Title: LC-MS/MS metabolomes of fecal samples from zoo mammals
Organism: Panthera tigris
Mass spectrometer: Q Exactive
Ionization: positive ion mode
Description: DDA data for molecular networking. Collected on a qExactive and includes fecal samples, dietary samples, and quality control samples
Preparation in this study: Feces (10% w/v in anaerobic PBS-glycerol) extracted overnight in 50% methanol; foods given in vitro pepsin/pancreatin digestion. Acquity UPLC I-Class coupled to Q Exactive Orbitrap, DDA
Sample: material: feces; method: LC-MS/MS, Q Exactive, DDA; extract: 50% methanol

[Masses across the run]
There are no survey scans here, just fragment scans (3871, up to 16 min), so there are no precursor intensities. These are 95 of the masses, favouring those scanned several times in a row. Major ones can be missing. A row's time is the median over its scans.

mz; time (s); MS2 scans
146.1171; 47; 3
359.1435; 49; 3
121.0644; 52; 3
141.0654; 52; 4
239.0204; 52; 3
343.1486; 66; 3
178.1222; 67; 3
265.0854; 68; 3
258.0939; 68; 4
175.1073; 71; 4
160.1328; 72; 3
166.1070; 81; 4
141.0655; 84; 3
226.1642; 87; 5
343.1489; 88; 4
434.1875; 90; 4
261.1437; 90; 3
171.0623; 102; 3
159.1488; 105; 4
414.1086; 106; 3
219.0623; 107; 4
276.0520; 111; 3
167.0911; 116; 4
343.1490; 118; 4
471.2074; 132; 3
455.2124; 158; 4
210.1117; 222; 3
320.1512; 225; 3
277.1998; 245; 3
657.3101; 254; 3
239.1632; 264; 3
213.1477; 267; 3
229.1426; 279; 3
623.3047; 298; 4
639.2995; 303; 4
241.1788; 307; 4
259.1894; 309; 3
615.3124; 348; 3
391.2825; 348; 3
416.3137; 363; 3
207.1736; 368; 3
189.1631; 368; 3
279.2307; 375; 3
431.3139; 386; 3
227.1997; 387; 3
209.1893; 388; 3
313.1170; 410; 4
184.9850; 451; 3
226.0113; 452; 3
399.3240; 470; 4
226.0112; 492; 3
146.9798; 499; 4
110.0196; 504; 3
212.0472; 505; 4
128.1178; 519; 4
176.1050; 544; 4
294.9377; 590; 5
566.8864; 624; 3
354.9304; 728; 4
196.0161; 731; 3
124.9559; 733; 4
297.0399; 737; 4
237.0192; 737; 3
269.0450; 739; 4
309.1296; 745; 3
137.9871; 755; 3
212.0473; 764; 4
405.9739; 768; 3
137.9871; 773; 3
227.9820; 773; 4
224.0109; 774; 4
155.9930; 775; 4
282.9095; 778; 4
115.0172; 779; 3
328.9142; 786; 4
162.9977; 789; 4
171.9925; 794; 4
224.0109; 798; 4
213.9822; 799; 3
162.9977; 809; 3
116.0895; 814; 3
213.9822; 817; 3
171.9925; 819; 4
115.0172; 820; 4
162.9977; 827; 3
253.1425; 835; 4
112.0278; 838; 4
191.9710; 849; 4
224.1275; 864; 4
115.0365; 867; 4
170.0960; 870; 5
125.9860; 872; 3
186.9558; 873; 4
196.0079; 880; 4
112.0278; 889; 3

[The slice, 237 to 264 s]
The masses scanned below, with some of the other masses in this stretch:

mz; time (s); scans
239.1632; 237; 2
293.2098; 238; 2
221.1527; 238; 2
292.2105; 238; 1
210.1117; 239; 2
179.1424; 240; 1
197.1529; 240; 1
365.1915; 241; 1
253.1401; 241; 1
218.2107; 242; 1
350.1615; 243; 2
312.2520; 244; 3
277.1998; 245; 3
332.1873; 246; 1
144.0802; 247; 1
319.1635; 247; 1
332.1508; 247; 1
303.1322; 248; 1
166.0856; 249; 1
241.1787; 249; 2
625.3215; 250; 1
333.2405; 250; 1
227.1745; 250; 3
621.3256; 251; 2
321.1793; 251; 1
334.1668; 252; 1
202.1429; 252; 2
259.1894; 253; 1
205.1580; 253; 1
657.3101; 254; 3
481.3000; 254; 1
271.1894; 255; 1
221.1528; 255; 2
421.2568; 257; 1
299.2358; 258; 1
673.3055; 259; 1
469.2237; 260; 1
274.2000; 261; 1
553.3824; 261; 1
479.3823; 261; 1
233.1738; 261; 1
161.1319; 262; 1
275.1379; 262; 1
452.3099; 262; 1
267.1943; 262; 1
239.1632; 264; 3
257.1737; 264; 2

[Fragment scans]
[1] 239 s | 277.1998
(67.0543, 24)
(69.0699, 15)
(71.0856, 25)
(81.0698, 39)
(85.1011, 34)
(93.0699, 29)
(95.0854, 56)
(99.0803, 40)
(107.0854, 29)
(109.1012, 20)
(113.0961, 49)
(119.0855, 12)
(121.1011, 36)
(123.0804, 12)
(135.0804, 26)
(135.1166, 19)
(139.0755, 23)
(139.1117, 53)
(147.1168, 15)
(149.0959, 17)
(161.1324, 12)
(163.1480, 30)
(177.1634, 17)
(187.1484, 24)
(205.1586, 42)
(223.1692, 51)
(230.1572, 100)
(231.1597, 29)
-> Likely formula C14H28O5 ([M+H]+, ion C14H29O5+).
Peak formulas, by exact mass:
  223.1692 C14H23O2+
  205.1586 C14H21O+
  187.1484 C14H19+
  177.1634 C13H21+
  163.1480 C12H19+
  161.1324 C12H17+
  149.0959 C10H13O+
  147.1168 C11H15+
  139.1117 C9H15O+
  139.0755 C8H11O2+
  135.1166 C10H15+
  135.0804 C9H11O+
  123.0804 C8H11O+
  121.1011 C9H13+
  119.0855 C9H11+
  113.0961 C7H13O+
  109.1012 C8H13+
  107.0854 C8H11+
  99.0803 C6H11O+
  95.0854 C7H11+
  93.0699 C7H9+
  85.1011 C6H13+
  81.0698 C6H9+
  71.0856 C5H11+
  69.0699 C5H9+
  67.0543 C5H7+

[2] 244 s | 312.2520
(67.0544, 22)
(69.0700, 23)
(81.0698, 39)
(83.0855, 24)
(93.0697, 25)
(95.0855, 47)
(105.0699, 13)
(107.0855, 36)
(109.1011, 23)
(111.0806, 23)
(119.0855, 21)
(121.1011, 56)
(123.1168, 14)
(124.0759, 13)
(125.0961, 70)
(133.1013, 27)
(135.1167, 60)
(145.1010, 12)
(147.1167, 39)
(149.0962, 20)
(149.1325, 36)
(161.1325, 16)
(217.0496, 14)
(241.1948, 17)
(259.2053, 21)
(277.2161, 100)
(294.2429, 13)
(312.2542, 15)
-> Ion formula C18H34NO3+; adduct and structure open.
Peak formulas, by exact mass:
  312.2542 C18H34NO3+ precursor
  294.2429 C18H32NO2+
  277.2161 C18H29O2+
  259.2053 C18H27O+
  241.1948 C18H25+
  161.1325 C12H17+
  149.1325 C11H17+
  149.0962 C10H13O+
  147.1167 C11H15+
  145.1010 C11H13+
  135.1167 C10H15+
  133.1013 C10H13+
  125.0961 C8H13O+
  123.1168 C9H15+
  121.1011 C9H13+
  119.0855 C9H11+
  111.0806 C7H11O+
  109.1011 C8H13+
  107.0855 C8H11+
  105.0699 C8H9+
  95.0855 C7H11+
  93.0697 C7H9+
  83.0855 C6H11+
  81.0698 C6H9+
  69.0700 C5H9+
  67.0544 C5H7+

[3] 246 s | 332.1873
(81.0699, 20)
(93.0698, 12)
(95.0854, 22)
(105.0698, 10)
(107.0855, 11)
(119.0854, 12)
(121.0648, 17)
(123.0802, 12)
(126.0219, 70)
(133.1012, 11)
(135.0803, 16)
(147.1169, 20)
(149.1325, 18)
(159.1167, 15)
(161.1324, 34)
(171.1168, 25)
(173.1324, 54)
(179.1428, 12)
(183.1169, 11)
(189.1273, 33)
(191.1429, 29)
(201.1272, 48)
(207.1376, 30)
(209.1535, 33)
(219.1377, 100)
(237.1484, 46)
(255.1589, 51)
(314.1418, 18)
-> Ion formula C16H30NO4S+; adduct and structure open.
Peak formulas, by exact mass:
  255.1589 C14H23O4+
  237.1484 C14H21O3+
  219.1377 C14H19O2+
  209.1535 C13H21O2+
  207.1376 C13H19O2+
  201.1272 C14H17O+
  191.1429 C13H19O+
  189.1273 C13H17O+
  183.1169 C14H15+
  179.1428 C12H19O+
  173.1324 C13H17+
  171.1168 C13H15+
  161.1324 C12H17+
  159.1167 C12H15+
  149.1325 C11H17+
  147.1169 C11H15+
  135.0803 C9H11O+
  133.1012 C10H13+
  123.0802 C8H11O+
  121.0648 C8H9O+
  119.0854 C9H11+
  107.0855 C8H11+
  105.0698 C8H9+
  95.0854 C7H11+
  93.0698 C7H9+
  81.0699 C6H9+

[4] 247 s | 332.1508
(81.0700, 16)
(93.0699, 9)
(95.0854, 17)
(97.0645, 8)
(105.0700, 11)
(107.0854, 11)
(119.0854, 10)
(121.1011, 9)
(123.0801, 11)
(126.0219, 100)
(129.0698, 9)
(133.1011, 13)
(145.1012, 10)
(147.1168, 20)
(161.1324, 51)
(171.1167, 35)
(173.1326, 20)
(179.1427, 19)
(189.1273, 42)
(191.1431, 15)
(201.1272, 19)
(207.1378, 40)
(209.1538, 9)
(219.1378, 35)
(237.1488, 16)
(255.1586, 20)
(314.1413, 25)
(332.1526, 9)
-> Mass differences fit H2O to 314.1413. Candidate ion formulas, none certain: C15H26NO5S+, score 0.90. If right, neutral C15H25NO5S, [M+H]+. Assuming C15H26NO5S+: fragments: 314.1413 C15H24NO4S+, 255.1586 C14H23O4+, 237.1488 C14H21O3+, 219.1378 C14H19O2+, 209.1538 C13H21O2+, 207.1378 C13H19O2+, 201.1272 C14H17O+, 191.1431 C13H19O+, 189.1273 C13H17O+, 179.1427 C12H19O+, 173.1326 C13H17+, 171.1167 C13H15+, 161.1324 C12H17+, 147.1168 C11H15+, 145.1012 C11H13+, 133.1011 C10H13+, 129.0698 C10H9+, 126.0219 C2H8NO3S+, 123.0801 C8H11O+, 121.1011 C9H13+, 119.0854 C9H11+, 107.0854 C8H11+, 105.0700 C8H9+, 97.0645 C6H9O+, 95.0854 C7H11+, 93.0699 C7H9+, 81.0700 C6H9+.

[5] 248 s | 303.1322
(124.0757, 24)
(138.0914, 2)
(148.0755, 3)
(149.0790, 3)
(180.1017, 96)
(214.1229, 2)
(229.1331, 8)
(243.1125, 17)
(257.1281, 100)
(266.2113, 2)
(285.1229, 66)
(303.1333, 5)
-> Likely formula C16H18N2O4 ([M+H]+, ion C16H19N2O4+).
Structure candidates for C16H18N2O4 [M+H]+, most likely first:
  C=CC1=C(C)C(=CC2=C(C)C(CCC(=O)O)C(=O)N2)NC1=O 0.17
  none of these 0.83
Peak formulas, by exact mass:
  303.1333 C16H19N2O4+ precursor
  285.1229 C16H17N2O3+
  257.1281 C15H17N2O2+
  243.1125 C14H15N2O2+
  229.1331 C14H17N2O+
  180.1017 C10H14NO2+
  124.0757 C7H10NO+

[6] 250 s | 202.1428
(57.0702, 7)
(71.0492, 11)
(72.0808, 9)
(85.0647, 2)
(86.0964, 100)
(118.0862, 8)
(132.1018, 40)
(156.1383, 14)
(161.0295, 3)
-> Likely formula C10H19NO3 ([M+H]+, ion C10H20NO3+).
Peak formulas, by exact mass:
  156.1383 C9H18NO+
  132.1018 C6H14NO2+
  118.0862 C5H12NO2+
  86.0964 C5H12N+
  72.0808 C4H10N+
  71.0492 C4H7O+
  57.0702 C4H9+

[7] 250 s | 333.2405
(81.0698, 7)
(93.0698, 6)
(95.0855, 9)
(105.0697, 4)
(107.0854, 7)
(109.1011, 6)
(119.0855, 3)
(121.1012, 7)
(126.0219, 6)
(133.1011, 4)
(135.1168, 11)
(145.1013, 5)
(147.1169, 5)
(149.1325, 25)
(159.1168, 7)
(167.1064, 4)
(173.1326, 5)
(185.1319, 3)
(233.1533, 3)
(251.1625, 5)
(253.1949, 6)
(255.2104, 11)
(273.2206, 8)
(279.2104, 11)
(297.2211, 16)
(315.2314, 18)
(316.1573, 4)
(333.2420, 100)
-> Ion formula C21H33O3+; adduct and structure open.
Peak formulas, by exact mass:
  333.2420 C21H33O3+ precursor
  315.2314 C21H31O2+
  297.2211 C21H29O+
  279.2104 C21H27+
  273.2206 C19H29O+
  255.2104 C19H27+
  253.1949 C19H25+
  233.1533 C15H21O2+
  185.1319 C14H17+
  173.1326 C13H17+
  167.1064 C10H15O2+
  159.1168 C12H15+
  149.1325 C11H17+
  147.1169 C11H15+
  145.1013 C11H13+
  135.1168 C10H15+
  133.1011 C10H13+
  121.1012 C9H13+
  119.0855 C9H11+
  109.1011 C8H13+
  107.0854 C8H11+
  105.0697 C8H9+
  95.0855 C7H11+
  93.0698 C7H9+
  81.0698 C6H9+

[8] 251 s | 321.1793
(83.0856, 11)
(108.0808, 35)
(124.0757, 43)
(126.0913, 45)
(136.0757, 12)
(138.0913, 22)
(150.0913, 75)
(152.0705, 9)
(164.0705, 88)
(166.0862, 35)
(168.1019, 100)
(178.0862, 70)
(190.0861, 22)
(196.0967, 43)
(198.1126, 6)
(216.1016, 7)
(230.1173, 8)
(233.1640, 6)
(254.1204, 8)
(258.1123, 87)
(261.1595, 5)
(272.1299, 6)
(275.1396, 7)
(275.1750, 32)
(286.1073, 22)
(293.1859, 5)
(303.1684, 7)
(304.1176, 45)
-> Likely formula C17H24N2O4 ([M+H]+, ion C17H25N2O4+).
Peak formulas, by exact mass:
  293.1859 C16H25N2O3+
  275.1750 C16H23N2O2+
  275.1396 C15H19N2O3+
  261.1595 C15H21N2O2+
  258.1123 C15H16NO3+
  233.1640 C14H21N2O+
  230.1173 C14H16NO2+
  216.1016 C13H14NO2+
  198.1126 C10H16NO3+
  196.0967 C10H14NO3+
  190.0861 C11H12NO2+
  178.0862 C10H12NO2+
  168.1019 C9H14NO2+
  166.0862 C9H12NO2+
  164.0705 C9H10NO2+
  152.0705 C8H10NO2+
  150.0913 C9H12NO+
  138.0913 C8H12NO+
  136.0757 C8H10NO+
  126.0913 C7H12NO+
  124.0757 C7H10NO+
  108.0808 C7H10N+
  83.0856 C6H11+

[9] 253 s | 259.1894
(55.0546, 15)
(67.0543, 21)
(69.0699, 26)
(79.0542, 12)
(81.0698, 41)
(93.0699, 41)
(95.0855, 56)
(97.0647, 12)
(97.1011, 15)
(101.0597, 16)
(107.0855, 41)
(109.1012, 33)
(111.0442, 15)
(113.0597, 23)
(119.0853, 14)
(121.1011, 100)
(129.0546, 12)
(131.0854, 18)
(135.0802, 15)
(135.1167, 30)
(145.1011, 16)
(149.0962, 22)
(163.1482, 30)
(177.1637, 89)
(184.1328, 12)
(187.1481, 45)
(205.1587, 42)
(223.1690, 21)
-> Likely formula C14H26O4 ([M+H]+, ion C14H27O4+).
Peak formulas, by exact mass:
  223.1690 C14H23O2+
  205.1587 C14H21O+
  187.1481 C14H19+
  177.1637 C13H21+
  163.1482 C12H19+
  145.1011 C11H13+
  135.1167 C10H15+
  135.0802 C9H11O+
  131.0854 C10H11+
  129.0546 C6H9O3+
  121.1011 C9H13+
  119.0853 C9H11+
  113.0597 C6H9O2+
  111.0442 C6H7O2+
  109.1012 C8H13+
  107.0855 C8H11+
  101.0597 C5H9O2+
  97.1011 C7H13+
  97.0647 C6H9O+
  95.0855 C7H11+
  93.0699 C7H9+
  81.0698 C6H9+
  79.0542 C6H7+
  69.0699 C5H9+
  67.0543 C5H7+
  55.0546 C4H7+

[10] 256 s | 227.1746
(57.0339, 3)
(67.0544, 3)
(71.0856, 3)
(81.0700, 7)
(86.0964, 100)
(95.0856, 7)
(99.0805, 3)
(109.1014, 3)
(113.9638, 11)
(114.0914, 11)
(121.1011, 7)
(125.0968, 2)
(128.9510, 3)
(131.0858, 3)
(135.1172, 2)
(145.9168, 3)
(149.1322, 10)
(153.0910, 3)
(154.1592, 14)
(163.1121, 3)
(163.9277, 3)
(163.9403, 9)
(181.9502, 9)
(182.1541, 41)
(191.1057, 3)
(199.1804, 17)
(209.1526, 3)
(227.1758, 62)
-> Likely formula C12H22N2O2 ([M+H]+, ion C12H23N2O2+).
Structure candidates for C12H22N2O2 [M+H]+, most likely first:
  Cyclo(L-leucyl-leucyl), CC(C)CC1NC(=O)C(CC(C)C)NC1=O 0.30
  Cyclo-(Leu-Ile), CCC(C)C1N=C(O)C(CC(C)C)N=C1O 0.10
  none of these 0.60
Peak formulas, by exact mass:
  227.1758 C12H23N2O2+ precursor
  199.1804 C11H23N2O+
  182.1541 C11H20NO+
  154.1592 C10H20N+
  149.1322 C11H17+
  121.1011 C9H13+
  114.0914 C6H12NO+
  95.0856 C7H11+
  86.0964 C5H12N+
  81.0700 C6H9+

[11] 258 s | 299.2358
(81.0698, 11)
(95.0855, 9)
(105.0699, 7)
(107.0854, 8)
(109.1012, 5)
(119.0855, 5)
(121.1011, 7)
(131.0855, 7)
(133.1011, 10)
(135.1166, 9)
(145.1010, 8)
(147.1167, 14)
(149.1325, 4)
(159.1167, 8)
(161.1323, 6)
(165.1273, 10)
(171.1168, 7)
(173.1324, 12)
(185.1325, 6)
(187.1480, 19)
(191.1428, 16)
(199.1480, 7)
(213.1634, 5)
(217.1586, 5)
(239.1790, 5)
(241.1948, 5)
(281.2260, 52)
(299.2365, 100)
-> Ion formula C21H31O+; adduct and structure open. Class: Steroids and steroid derivatives.
Peak formulas, by exact mass:
  299.2365 C21H31O+ precursor
  281.2260 C21H29+
  241.1948 C18H25+
  239.1790 C18H23+
  217.1586 C15H21O+
  213.1634 C16H21+
  199.1480 C15H19+
  191.1428 C13H19O+
  187.1480 C14H19+
  185.1325 C14H17+
  173.1324 C13H17+
  171.1168 C13H15+
  165.1273 C11H17O+
  161.1323 C12H17+
  159.1167 C12H15+
  149.1325 C11H17+
  147.1167 C11H15+
  145.1010 C11H13+
  135.1166 C10H15+
  133.1011 C10H13+
  131.0855 C10H11+
  121.1011 C9H13+
  119.0855 C9H11+
  109.1012 C8H13+
  107.0854 C8H11+
  105.0699 C8H9+
  95.0855 C7H11+
  81.0698 C6H9+

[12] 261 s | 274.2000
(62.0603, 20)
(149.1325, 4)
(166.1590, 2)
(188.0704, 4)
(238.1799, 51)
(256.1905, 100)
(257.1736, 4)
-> Likely formula C14H27NO4 ([M+H]+, ion C14H28NO4+).
Peak formulas, by exact mass:
  256.1905 C14H26NO3+
  238.1799 C14H24NO2+
  62.0603 C2H8NO+

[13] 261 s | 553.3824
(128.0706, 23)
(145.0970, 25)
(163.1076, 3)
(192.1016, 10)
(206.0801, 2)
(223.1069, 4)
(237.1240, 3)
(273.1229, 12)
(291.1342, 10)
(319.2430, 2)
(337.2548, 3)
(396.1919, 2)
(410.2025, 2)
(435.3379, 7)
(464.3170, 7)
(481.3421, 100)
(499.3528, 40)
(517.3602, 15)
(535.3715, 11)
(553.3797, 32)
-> Likely formula C30H52N2O7 ([M+H]+, ion C30H53N2O7+). Class: Steroids and steroid derivatives.
Structure candidates for C30H52N2O7 [M+H]+, most likely first:
  CC(CCC(=O)NC(CCC(O)CN)C(=O)O)C1CCC2C3C(O)CC4CC(O)CCC4(C)C3CC(O)C12C (in silico) 0.15
  CC(CCC(=O)NC(CC(O)CCN)C(=O)O)C1CCC2C3C(O)CC4CC(O)CCC4(C)C3CC(O)C12C (in silico) 0.03
  CC(CCC(=O)NC(C(=O)O)C(O)CCCN)C1CCC2C3C(O)CC4CC(O)CCC4(C)C3CC(O)C12C (in silico) 0.03
  none of these 0.79
Peak formulas, by exact mass:
  553.3797 C30H53N2O7+ precursor
  499.3528 C30H47N2O4+
  481.3421 C30H45N2O3+
  464.3170 C30H42NO3+
  435.3379 C29H43N2O+
  291.1342 C15H19N2O4+
  273.1229 C15H17N2O3+
  192.1016 C11H14NO2+
  145.0970 C6H13N2O2+
  128.0706 C6H10NO2+

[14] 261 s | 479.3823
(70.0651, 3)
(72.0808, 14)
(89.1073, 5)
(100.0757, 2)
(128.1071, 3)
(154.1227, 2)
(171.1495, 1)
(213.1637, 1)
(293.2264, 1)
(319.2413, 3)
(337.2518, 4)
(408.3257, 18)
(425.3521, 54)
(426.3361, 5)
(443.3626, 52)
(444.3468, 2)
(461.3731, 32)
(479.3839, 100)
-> C28H50N2O4, [M+H]+: Putrescine-CA or an isomer (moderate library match). C(CC(C)C1CCC2C3C(O)CC4CC(O)CCC4(C)C3CC(O)C12C)C(=O)NCCCCN.
Peak formulas, by exact mass:
  479.3839 C28H51N2O4+ precursor
  461.3731 C28H49N2O3+
  444.3468 C28H46NO3+
  443.3626 C28H47N2O2+
  426.3361 C28H44NO2+
  425.3521 C28H45N2O+
  408.3257 C28H42NO+
  213.1637 C16H21+
  171.1495 C9H19N2O+
  154.1227 C9H16NO+
  128.1071 C7H14NO+
  100.0757 C5H10NO+
  89.1073 C4H13N2+
  72.0808 C4H10N+

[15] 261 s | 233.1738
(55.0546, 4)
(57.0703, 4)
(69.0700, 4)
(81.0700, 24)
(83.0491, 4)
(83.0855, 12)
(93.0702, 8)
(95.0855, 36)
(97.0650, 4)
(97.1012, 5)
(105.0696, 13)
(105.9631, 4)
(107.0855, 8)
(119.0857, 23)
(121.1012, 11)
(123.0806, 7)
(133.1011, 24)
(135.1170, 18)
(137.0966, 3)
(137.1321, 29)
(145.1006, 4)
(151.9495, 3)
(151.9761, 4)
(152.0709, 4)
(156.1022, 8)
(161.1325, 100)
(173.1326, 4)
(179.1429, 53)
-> Likely formula C12H24O4 ([M+H]+, ion C12H25O4+).
Structure candidates for C12H24O4 [M+H]+, most likely first:
  11,12-dihydroxydodecanoic acid, O=C(O)CCCCCCCCCC(O)CO 0.04
  O=C(O)CCCCC(O)CCCCCCO (in silico) 0.03
  O=C(O)CCCCCC(O)CCCCCO (in silico) 0.03
  none of these 0.90
Peak formulas, by exact mass:
  179.1429 C12H19O+
  161.1325 C12H17+
  137.1321 C10H17+
  135.1170 C10H15+
  133.1011 C10H13+
  123.0806 C8H11O+
  121.1012 C9H13+
  119.0857 C9H11+
  107.0855 C8H11+
  105.0696 C8H9+
  97.1012 C7H13+
  97.0650 C6H9O+
  95.0855 C7H11+
  93.0702 C7H9+
  83.0855 C6H11+
  83.0491 C5H7O+
  81.0700 C6H9+
  55.0546 C4H7+

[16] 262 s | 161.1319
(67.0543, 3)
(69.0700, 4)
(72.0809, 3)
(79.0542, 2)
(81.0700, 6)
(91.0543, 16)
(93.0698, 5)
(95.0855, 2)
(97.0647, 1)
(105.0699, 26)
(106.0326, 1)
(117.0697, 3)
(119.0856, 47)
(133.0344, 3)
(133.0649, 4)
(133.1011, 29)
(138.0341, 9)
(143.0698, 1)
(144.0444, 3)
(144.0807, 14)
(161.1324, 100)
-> Ion formula C12H17+; adduct and structure open. May be an in-source fragment.
Peak formulas, by exact mass:
  161.1324 C12H17+ precursor
  133.1011 C10H13+
  119.0856 C9H11+
  117.0697 C9H9+
  105.0699 C8H9+
  95.0855 C7H11+
  93.0698 C7H9+
  91.0543 C7H7+
  81.0700 C6H9+
  69.0700 C5H9+
  67.0543 C5H7+

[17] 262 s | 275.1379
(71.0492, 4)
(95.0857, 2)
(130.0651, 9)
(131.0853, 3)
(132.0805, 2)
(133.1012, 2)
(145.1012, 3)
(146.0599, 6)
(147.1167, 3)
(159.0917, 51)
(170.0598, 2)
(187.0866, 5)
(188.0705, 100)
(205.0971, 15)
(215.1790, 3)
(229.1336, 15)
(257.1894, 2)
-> Ion formula C15H19N2O3+; adduct and structure open.
Peak formulas, by exact mass:
  229.1336 C14H17N2O+
  205.0971 C11H13N2O2+
  188.0705 C11H10NO2+
  187.0866 C11H11N2O+
  159.0917 C10H11N2+
  146.0599 C9H8NO+
  130.0651 C9H8N+
  71.0492 C4H7O+

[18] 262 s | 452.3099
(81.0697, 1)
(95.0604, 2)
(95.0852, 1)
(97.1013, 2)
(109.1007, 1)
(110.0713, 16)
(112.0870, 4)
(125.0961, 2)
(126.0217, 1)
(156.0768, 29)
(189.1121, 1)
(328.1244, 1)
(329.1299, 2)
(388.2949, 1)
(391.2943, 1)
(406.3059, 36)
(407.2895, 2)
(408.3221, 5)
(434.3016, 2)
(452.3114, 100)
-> Likely formula C24H41N3O5 ([M+H]+, ion C24H42N3O5+).
Structure candidates for C24H41N3O5 [M+H]+, most likely first:
  O=C(O)CCCCCCCCCCCCCCCCC(=O)NC(Cc1cnc[nH]1)C(=O)O (in silico) 0.12
  O=C(CCCCCCCC1OC1CCCCCCCCO)NC(Cc1cnc[nH]1)C(=O)O (in silico) 0.04
  none of these 0.84
Peak formulas, by exact mass:
  452.3114 C24H42N3O5+ precursor
  434.3016 C24H40N3O4+
  408.3221 C23H42N3O3+
  407.2895 C23H39N2O4+
  406.3059 C23H40N3O3+
  156.0768 C6H10N3O2+
  125.0961 C8H13O+
  112.0870 C5H10N3+
  110.0713 C5H8N3+
  97.1013 C7H13+
  95.0604 C5H7N2+

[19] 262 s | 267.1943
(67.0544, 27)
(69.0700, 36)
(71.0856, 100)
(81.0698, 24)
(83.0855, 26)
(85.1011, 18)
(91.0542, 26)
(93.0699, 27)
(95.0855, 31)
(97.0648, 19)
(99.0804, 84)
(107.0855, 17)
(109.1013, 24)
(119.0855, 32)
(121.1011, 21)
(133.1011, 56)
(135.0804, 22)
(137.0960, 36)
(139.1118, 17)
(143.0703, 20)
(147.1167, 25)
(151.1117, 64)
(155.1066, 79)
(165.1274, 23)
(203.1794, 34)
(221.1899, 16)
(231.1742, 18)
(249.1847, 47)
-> Ion formula C16H27O3+; adduct and structure open.
Peak formulas, by exact mass:
  249.1847 C16H25O2+
  231.1742 C16H23O+
  221.1899 C15H25O+
  203.1794 C15H23+
  165.1274 C11H17O+
  155.1066 C9H15O2+
  151.1117 C10H15O+
  147.1167 C11H15+
  143.0703 C7H11O3+
  139.1118 C9H15O+
  137.0960 C9H13O+
  135.0804 C9H11O+
  133.1011 C10H13+
  121.1011 C9H13+
  119.0855 C9H11+
  109.1013 C8H13+
  107.0855 C8H11+
  99.0804 C6H11O+
  97.0648 C6H9O+
  95.0855 C7H11+
  93.0699 C7H9+
  91.0542 C7H7+
  85.1011 C6H13+
  83.0855 C6H11+
  81.0698 C6H9+
  71.0856 C5H11+
  69.0700 C5H9+
  67.0544 C5H7+

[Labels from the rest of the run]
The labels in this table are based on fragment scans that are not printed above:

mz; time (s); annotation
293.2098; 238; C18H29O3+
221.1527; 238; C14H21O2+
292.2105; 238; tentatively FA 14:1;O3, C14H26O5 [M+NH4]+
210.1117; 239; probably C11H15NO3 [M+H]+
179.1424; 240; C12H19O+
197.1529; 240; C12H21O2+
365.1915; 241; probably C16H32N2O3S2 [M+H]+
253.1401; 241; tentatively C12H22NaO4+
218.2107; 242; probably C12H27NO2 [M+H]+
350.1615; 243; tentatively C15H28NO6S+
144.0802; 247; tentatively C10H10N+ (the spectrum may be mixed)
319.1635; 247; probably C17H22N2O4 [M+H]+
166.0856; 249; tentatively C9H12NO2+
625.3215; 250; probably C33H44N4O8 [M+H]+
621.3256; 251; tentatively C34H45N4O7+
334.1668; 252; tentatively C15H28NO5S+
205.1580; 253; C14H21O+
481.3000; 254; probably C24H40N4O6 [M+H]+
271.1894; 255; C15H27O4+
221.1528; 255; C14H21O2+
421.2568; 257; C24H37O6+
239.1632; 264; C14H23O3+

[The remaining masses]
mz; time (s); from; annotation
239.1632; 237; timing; probably [M+H-2H2O]+ of the molecule that gives 292.2105 (tentatively FA 14:1;O3)
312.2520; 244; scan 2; C18H34NO3+
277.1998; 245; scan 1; probably C14H28O5 [M+H]+
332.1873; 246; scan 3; C16H30NO4S+
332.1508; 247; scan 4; not assigned
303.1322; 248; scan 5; probably C16H18N2O4 [M+H]+
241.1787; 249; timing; probably [M+H-H2O]+ of the molecule that gives 259.1894 (C14H26O4)
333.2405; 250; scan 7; C21H33O3+
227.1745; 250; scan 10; probably C12H22N2O2 [M+H]+
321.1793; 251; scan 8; probably C17H24N2O4 [M+H]+
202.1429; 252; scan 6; probably C10H19NO3 [M+H]+
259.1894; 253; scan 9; probably C14H26O4 [M+H]+
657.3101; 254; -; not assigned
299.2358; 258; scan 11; C21H31O+
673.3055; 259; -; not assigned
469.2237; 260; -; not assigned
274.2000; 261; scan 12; probably C14H27NO4 [M+H]+
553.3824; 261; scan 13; probably C30H52N2O7 [M+H]+
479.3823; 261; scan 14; tentatively Putrescine-CA or an isomer, C28H50N2O4 [M+H]+
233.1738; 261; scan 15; probably C12H24O4 [M+H]+
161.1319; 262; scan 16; C12H17+
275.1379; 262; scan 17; C15H19N2O3+
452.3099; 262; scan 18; probably C24H41N3O5 [M+H]+
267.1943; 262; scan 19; C16H27O3+
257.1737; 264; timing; probably [M+H-NH3]+ of the molecule that gives 274.2000 (C14H27NO4)

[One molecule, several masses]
- At 238 s, 2 masses probably come from one molecule, tentatively FA 14:1;O3 (C14H26O5): 292.2105 [M+NH4]+ and 239.1632 [M+H-2H2O]+.
- At 253 s, 2 masses probably come from one molecule, C14H26O4: 259.1894 [M+H]+ and 241.1787 [M+H-H2O]+.
- At 261 s, 2 masses probably come from one molecule, C14H27NO4: 274.2000 [M+H]+ and 257.1737 [M+H-NH3]+.